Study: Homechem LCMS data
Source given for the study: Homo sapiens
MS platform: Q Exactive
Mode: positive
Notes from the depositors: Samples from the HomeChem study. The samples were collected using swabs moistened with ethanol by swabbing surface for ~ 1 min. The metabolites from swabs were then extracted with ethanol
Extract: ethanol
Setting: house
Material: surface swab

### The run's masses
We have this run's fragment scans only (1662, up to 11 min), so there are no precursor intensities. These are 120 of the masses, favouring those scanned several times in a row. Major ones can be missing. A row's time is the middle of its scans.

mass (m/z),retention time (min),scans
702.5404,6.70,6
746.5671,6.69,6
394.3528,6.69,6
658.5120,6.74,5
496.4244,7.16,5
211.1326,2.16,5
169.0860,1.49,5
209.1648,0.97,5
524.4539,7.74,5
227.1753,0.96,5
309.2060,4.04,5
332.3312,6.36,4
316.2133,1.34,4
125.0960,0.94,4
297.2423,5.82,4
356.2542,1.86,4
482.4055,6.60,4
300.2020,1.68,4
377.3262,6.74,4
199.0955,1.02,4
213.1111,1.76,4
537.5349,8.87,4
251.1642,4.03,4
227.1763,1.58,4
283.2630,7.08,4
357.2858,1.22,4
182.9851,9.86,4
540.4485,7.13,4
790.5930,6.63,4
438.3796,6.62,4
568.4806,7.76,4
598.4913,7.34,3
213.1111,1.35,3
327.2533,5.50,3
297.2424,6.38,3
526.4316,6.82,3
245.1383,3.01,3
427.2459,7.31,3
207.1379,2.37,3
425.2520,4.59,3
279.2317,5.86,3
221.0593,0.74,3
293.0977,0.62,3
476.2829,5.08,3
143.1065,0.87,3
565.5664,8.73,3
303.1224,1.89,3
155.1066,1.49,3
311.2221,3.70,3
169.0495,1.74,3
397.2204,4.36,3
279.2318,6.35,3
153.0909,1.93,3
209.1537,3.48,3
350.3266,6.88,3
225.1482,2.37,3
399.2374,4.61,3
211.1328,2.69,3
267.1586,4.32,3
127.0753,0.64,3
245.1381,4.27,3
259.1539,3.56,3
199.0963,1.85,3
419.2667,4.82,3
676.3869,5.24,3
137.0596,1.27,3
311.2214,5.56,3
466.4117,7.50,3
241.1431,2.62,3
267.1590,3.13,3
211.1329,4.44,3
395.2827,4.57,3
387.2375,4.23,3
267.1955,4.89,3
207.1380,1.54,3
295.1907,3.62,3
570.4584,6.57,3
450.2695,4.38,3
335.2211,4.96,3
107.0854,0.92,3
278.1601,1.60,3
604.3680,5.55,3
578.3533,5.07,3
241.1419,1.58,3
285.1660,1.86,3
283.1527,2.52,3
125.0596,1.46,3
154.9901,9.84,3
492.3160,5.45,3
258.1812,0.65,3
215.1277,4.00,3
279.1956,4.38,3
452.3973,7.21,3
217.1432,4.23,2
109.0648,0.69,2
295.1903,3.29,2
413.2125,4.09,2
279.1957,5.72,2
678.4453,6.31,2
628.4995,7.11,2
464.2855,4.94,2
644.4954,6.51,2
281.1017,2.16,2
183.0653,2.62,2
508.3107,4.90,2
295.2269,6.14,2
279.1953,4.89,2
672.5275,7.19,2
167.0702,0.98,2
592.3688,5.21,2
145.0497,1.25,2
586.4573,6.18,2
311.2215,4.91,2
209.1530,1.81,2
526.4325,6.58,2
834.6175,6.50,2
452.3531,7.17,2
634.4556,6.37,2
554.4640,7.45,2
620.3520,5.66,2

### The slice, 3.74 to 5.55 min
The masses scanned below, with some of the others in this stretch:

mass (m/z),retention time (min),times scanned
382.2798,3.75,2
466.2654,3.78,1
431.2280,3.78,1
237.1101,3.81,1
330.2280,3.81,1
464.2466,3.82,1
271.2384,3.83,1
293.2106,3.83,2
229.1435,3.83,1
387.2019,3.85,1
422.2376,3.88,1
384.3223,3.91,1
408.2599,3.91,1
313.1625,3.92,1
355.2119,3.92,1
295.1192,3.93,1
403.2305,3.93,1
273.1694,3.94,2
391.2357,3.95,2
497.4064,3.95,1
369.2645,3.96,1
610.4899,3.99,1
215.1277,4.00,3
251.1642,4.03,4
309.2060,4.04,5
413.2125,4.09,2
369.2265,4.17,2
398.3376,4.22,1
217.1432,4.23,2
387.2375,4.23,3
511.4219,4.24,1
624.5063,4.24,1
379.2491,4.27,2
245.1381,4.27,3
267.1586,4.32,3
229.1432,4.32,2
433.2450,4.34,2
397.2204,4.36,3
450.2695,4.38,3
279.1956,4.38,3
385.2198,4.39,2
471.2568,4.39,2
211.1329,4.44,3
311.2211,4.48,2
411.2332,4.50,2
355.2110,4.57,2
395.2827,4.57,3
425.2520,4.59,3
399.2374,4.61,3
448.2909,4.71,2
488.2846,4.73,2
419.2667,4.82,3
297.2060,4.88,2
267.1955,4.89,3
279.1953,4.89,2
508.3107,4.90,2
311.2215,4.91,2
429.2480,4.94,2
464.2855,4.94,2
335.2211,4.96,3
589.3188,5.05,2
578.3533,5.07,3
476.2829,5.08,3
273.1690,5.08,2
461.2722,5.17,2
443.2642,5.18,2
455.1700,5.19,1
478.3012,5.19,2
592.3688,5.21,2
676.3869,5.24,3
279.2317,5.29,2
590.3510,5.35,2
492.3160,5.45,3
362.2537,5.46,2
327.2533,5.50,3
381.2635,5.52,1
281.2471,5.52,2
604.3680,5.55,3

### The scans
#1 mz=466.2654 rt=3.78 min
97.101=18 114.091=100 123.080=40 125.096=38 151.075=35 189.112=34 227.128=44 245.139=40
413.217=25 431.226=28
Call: Composition C21H40NO10+; not identified further. This scan alone may not settle the call.
Annotated peaks:
97.101 = C7H13+
123.080 = C8H11O+
151.075 = C9H11O2+
189.112 = C9H17O4+
227.128 = C12H19O4+
245.139 = C12H21O5+
413.217 = C21H33O8+
431.226 = C21H35O9+

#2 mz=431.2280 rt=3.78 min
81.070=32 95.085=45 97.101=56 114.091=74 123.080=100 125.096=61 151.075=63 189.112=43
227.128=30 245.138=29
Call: Tentative composition C21H35O9+.
Annotated peaks:
81.070 = C6H9+
95.085 = C7H11+
97.101 = C7H13+
123.080 = C8H11O+
151.075 = C9H11O2+
189.112 = C9H17O4+
227.128 = C12H19O4+
245.138 = C12H21O5+

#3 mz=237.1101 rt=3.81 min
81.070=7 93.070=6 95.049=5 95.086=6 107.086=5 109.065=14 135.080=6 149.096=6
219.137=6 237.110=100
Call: C11H18NaO4+; most likely C11H18O4 as [M+Na]+. No structure assigned.
Annotated peaks:
81.070 = C6H9+
93.070 = C7H9+
95.049 = C6H7O+
95.086 = C7H11+
107.086 = C8H11+
109.065 = C7H9O+
135.080 = C9H11O+
149.096 = C10H13O+
237.110 = precursor

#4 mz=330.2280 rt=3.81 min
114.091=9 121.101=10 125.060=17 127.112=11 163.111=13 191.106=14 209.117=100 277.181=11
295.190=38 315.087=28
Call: C17H32NO5+; most likely C17H28O5 as [M+NH4]+. No structure assigned. Some main peaks are unassigned, so the spectrum may be mixed.

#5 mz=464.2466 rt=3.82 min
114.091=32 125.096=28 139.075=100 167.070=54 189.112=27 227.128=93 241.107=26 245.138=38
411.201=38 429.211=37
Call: Composition C21H38NO10+; not identified further.
Annotated peaks:
139.075 = C8H11O2+
167.070 = C9H11O3+
189.112 = C9H17O4+
227.128 = C12H19O4+
241.107 = C12H17O5+
245.138 = C12H21O5+
411.201 = C21H31O8+
429.211 = C21H33O9+

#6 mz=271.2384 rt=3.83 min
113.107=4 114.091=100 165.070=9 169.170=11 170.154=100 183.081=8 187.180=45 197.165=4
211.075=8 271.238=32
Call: C15H31N2O2+; most likely C15H30N2O2 as [M+H]+. No structure assigned.
Annotated peaks:
114.091 = C6H12NO+
169.170 = C10H21N2+
170.154 = C10H20NO+
187.180 = C10H23N2O+
197.165 = C11H21N2O+
271.238 = precursor
Structure candidates for C15H30N2O2 [M+H]+, most likely first:
CC(C)CNC(=O)CCCCCNC(=O)CC(C)C (in silico), p=0.08
CCCCNC(=O)CCCCCNC(=O)CCCC (in silico), p=0.04
other, p=0.88

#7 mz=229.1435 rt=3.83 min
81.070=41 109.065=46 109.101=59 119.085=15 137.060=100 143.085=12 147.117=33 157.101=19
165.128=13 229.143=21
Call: C12H21O4+; most likely C12H20O4 as [M+H]+. No structure assigned.
Annotated peaks:
81.070 = C6H9+
109.065 = C7H9O+
109.101 = C8H13+
119.085 = C9H11+
143.085 = C11H11+
147.117 = C11H15+
157.101 = C12H13+
165.128 = C11H17O+
229.143 = precursor
Structure candidates for C12H20O4 [M+H]+, most likely first:
diethyl oct-4-enedioate, CCOC(=O)CCC=CCCC(=O)OCC, p=0.23
other, p=0.77

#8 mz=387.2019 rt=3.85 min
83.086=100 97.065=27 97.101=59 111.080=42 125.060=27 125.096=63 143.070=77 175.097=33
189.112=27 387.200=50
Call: C19H31O8+; most likely C19H30O8 as [M+H]+. No structure assigned.
Annotated peaks:
83.086 = C6H11+
97.065 = C6H9O+
97.101 = C7H13+
111.080 = C7H11O+
125.060 = C7H9O2+
143.070 = C7H11O3+
175.097 = C8H15O4+
189.112 = C9H17O4+
387.200 = precursor

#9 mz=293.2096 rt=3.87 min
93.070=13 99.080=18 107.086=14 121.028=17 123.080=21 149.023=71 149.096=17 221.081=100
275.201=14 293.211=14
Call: Composition C18H29O3+; not identified further.
Annotated peaks:
93.070 = C7H9+
99.080 = C6H11O+
107.086 = C8H11+
121.028 = C7H5O2+
123.080 = C8H11O+
149.096 = C10H13O+
275.201 = C18H27O2+
293.211 = precursor

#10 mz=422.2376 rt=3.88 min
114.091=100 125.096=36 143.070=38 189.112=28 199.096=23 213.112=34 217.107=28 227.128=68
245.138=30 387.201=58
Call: Composition C19H36NO9+; not identified further.
Annotated peaks:
143.070 = C7H11O3+
189.112 = C9H17O4+
199.096 = C10H15O4+
213.112 = C11H17O4+
217.107 = C10H17O5+
227.128 = C12H19O4+
245.138 = C12H21O5+
387.201 = C19H31O8+

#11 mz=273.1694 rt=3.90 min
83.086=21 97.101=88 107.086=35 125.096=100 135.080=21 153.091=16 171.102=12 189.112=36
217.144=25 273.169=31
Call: C14H25O5+; most likely C14H24O5 as [M+H]+. No structure assigned.
Annotated peaks:
83.086 = C6H11+
97.101 = C7H13+
107.086 = C8H11+
135.080 = C9H11O+
153.091 = C9H13O2+
171.102 = C9H15O3+
189.112 = C9H17O4+
217.144 = C11H21O4+
273.169 = precursor

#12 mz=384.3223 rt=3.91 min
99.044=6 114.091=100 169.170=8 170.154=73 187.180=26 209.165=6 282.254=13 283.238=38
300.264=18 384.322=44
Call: C21H42N3O3+; most likely C21H41N3O3 as [M+H]+. No structure assigned.
Annotated peaks:
99.044 = C5H7O2+
114.091 = C6H12NO+
169.170 = C10H21N2+
170.154 = C10H20NO+
187.180 = C10H23N2O+
209.165 = C12H21N2O+
282.254 = C16H32N3O+
283.238 = C16H31N2O2+
300.264 = C16H34N3O2+
384.322 = precursor

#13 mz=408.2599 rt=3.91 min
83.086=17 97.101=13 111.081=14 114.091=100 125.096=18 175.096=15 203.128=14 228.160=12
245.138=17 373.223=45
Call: Composition C19H38NO8+; not identified further. This scan alone may not settle the call.
Annotated peaks:
83.086 = C6H11+
97.101 = C7H13+
111.081 = C7H11O+
175.096 = C8H15O4+
203.128 = C10H19O4+
228.160 = C12H22NO3+
245.138 = C12H21O5+
373.223 = C19H33O7+

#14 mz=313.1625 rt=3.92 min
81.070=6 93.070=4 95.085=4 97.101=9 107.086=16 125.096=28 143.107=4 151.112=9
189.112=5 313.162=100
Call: By mass alone: 151.112 C10H15O+, 143.107 C8H15O2+, 107.086 C8H11+, 97.101 C7H13+, 95.085 C7H11+, 93.070 C7H9+, 81.070 C6H9+. Ranked ion formulas (unconfirmed): C14H26NaO6+, score 0.08. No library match.

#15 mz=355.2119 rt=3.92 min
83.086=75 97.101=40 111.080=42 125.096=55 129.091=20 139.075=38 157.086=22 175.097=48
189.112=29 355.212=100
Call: Tentative composition C19H31O6+.
Annotated peaks:
83.086 = C6H11+
97.101 = C7H13+
111.080 = C7H11O+
129.091 = C7H13O2+
139.075 = C8H11O2+
157.086 = C8H13O3+
175.097 = C8H15O4+
189.112 = C9H17O4+
355.212 = precursor

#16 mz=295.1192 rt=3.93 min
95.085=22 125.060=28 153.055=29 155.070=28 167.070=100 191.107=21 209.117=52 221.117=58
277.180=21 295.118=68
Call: Tentative composition C15H19O6+.
Annotated peaks:
95.085 = C7H11+
125.060 = C7H9O2+
153.055 = C8H9O3+
155.070 = C8H11O3+
167.070 = C9H11O3+
191.107 = C12H15O2+
209.117 = C12H17O3+
221.117 = C13H17O3+
295.118 = precursor
Structure candidates for C15H18O6 [M+H]+, most likely first:
Tutin, C=C(C)C1C2OC(=O)C1C1(O)C3OC3C3(CO3)C1(C)C2O, p=0.12
Corianin, C=C(C)C1C2OC(=O)C1C1(O)C3OC3C3(O)COC2C31C, p=0.04
other, p=0.84

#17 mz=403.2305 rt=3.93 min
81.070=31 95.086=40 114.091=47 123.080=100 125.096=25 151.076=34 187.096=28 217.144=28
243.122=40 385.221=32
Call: C18H36NaO8+; most likely C18H36O8 as [M+Na]+. No structure assigned. Another ion of the same compound would help confirm this.
Annotated peaks:
81.070 = C6H9+
95.086 = C7H11+
123.080 = C8H11O+
151.076 = C9H11O2+
187.096 = C9H15O4+
217.144 = C11H21O4+

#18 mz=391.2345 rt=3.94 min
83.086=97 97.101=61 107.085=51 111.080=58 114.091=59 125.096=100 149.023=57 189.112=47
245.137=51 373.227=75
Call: Tentative composition C19H35O8+.
Annotated peaks:
83.086 = C6H11+
97.101 = C7H13+
107.085 = C8H11+
111.080 = C7H11O+
149.023 = C8H5O3+
189.112 = C9H17O4+
245.137 = C12H21O5+

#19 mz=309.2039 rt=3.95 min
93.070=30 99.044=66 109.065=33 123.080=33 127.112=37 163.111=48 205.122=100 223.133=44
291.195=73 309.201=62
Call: By mass alone: 163.111 C11H15O+, 127.112 C8H15O+, 109.065 C7H9O+, 99.044 C5H7O2+, 93.070 C7H9+. No confident formula. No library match.

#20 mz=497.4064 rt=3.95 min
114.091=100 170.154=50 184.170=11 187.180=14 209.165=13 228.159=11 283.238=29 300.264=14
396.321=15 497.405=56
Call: C27H53N4O4+; most likely C27H52N4O4 as [M+H]+. No structure assigned.
Annotated peaks:
114.091 = C6H12NO+
170.154 = C10H20NO+
184.170 = C11H22NO+
187.180 = C10H23N2O+
209.165 = C12H21N2O+
228.159 = C12H22NO3+
283.238 = C16H31N2O2+
300.264 = C16H34N3O2+
396.321 = C22H42N3O3+
497.405 = precursor

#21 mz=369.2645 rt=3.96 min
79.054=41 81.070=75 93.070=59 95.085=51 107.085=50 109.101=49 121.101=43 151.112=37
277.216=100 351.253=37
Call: Tentative composition C21H37O5+.
Annotated peaks:
79.054 = C6H7+
81.070 = C6H9+
93.070 = C7H9+
95.085 = C7H11+
107.085 = C8H11+
109.101 = C8H13+
121.101 = C9H13+
151.112 = C10H15O+
277.216 = C18H29O2+
351.253 = C21H35O4+

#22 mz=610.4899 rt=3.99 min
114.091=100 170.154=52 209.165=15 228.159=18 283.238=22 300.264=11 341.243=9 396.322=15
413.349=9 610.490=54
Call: By mass alone: 170.154 C10H20NO+, 114.091 C6H12NO+. No confident formula. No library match.

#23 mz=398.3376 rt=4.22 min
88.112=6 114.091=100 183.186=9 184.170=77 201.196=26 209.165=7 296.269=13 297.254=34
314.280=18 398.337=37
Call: C22H44N3O3+; most likely C22H43N3O3 as [M+H]+. No structure assigned.
Annotated peaks:
88.112 = C5H14N+
114.091 = C6H12NO+
183.186 = C11H23N2+
184.170 = C11H22NO+
201.196 = C11H25N2O+
209.165 = C12H21N2O+
296.269 = C17H34N3O+
297.254 = C17H33N2O2+
314.280 = C17H36N3O2+
398.337 = precursor

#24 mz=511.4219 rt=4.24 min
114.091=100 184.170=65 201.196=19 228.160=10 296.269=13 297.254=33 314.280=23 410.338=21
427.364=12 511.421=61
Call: C28H55N4O4+; most likely C28H54N4O4 as [M+H]+. No structure assigned.
Annotated peaks:
114.091 = C6H12NO+
184.170 = C11H22NO+
201.196 = C11H25N2O+
228.160 = C12H22NO3+
296.269 = C17H34N3O+
297.254 = C17H33N2O2+
314.280 = C17H36N3O2+
410.338 = C23H44N3O3+
427.364 = C23H47N4O3+
511.421 = precursor

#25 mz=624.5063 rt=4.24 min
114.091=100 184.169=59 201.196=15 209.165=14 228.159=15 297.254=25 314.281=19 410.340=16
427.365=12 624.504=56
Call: By mass alone: 114.091 C6H12NO+. No confident formula. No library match.

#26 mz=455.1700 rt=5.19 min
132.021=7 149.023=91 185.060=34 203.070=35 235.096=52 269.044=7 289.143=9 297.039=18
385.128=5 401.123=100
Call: C25H27O8+; most likely C25H26O8 as [M+H]+. No structure assigned.
Annotated peaks:
149.023 = C8H5O3+
185.060 = C12H9O2+
203.070 = C12H11O3+
235.096 = C13H15O4+
269.044 = C15H9O5+
289.143 = C17H21O4+
297.039 = C16H9O6+
385.128 = C21H21O7+
401.123 = C21H21O8+
Structure candidates for C25H26O8 [M+H]+, most likely first:
O=C1OCCCCCOC(=O)c2ccc(cc2)C(=O)OCCCCOC(=O)c2ccc1cc2 (in silico), p=0.16
other, p=0.84

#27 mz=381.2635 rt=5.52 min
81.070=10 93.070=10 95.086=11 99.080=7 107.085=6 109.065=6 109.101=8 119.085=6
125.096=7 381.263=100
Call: Composition C22H37O5+; not identified further.
Annotated peaks:
81.070 = C6H9+
93.070 = C7H9+
95.086 = C7H11+
99.080 = C6H11O+
107.085 = C8H11+
109.065 = C7H9O+
109.101 = C8H13+
119.085 = C9H11+
381.263 = precursor

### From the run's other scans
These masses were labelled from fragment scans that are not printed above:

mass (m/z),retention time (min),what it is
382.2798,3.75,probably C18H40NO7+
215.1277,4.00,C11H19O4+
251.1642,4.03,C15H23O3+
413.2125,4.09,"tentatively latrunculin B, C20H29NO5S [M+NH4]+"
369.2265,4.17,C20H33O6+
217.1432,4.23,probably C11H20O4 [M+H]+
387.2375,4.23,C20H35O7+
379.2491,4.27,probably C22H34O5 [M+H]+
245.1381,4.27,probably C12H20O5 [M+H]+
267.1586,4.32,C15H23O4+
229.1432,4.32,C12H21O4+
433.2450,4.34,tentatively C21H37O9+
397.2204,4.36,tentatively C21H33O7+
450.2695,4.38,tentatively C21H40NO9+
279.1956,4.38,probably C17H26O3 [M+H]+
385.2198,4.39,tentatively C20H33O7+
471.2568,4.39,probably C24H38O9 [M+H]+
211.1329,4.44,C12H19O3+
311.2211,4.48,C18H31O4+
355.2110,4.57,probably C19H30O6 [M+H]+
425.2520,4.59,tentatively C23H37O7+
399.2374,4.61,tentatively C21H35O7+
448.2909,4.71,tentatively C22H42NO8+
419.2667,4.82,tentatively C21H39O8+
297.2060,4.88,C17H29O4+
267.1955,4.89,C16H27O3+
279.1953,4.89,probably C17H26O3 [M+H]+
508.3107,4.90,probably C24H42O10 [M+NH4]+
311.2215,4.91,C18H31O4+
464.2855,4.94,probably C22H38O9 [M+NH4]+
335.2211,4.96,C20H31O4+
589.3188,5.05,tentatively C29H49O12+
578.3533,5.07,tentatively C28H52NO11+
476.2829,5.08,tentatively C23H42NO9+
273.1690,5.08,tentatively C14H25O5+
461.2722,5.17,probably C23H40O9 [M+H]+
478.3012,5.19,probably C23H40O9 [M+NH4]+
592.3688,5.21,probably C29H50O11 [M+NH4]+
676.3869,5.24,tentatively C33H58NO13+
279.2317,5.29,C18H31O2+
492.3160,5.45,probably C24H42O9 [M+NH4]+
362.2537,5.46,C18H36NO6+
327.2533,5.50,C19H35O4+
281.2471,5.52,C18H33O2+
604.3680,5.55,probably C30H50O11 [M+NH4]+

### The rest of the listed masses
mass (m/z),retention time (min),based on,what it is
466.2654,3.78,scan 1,probably C21H40NO10+
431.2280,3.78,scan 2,tentatively C21H35O9+
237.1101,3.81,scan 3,probably C11H18O4 [M+Na]+
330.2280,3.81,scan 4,probably C17H28O5 [M+NH4]+ (the spectrum may be mixed)
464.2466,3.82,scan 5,C21H38NO10+
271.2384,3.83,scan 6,probably C15H30N2O2 [M+H]+
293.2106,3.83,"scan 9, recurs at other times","C18H29O3+ (perhaps background, or a peak's tail)"
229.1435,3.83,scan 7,probably C12H20O4 [M+H]+
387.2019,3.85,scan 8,probably C19H30O8 [M+H]+
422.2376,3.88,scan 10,C19H36NO9+
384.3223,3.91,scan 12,probably C21H41N3O3 [M+H]+
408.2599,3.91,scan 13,probably C19H38NO8+
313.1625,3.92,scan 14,unknown
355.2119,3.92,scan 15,tentatively C19H31O6+
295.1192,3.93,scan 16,tentatively C15H19O6+
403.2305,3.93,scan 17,probably C18H36O8 [M+Na]+
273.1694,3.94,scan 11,probably C14H24O5 [M+H]+
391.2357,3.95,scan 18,tentatively C19H35O8+
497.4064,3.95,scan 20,probably C27H52N4O4 [M+H]+
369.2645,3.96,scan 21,tentatively C21H37O5+
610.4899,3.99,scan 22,unknown
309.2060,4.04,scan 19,unknown
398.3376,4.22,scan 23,probably C22H43N3O3 [M+H]+
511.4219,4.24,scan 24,probably C28H54N4O4 [M+H]+
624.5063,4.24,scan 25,unknown
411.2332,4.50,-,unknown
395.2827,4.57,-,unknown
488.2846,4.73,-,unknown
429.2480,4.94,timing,probably [M+H-H2O]+ of the molecule that gives 464.2855 (C22H38O9)
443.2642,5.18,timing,probably [M+H-H2O]+ of the molecule that gives 478.3012 (C23H40O9)
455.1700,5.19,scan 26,probably C25H26O8 [M+H]+
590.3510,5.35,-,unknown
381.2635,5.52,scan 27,C22H37O5+

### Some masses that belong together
- At 4.94 min, 2 masses probably come from one molecule, C22H38O9: 464.2855 [M+NH4]+ and 429.2480 [M+H-H2O]+.
- At 5.19 min, 2 masses probably come from one molecule, C23H40O9: 478.3012 [M+NH4]+ and 443.2642 [M+H-H2O]+.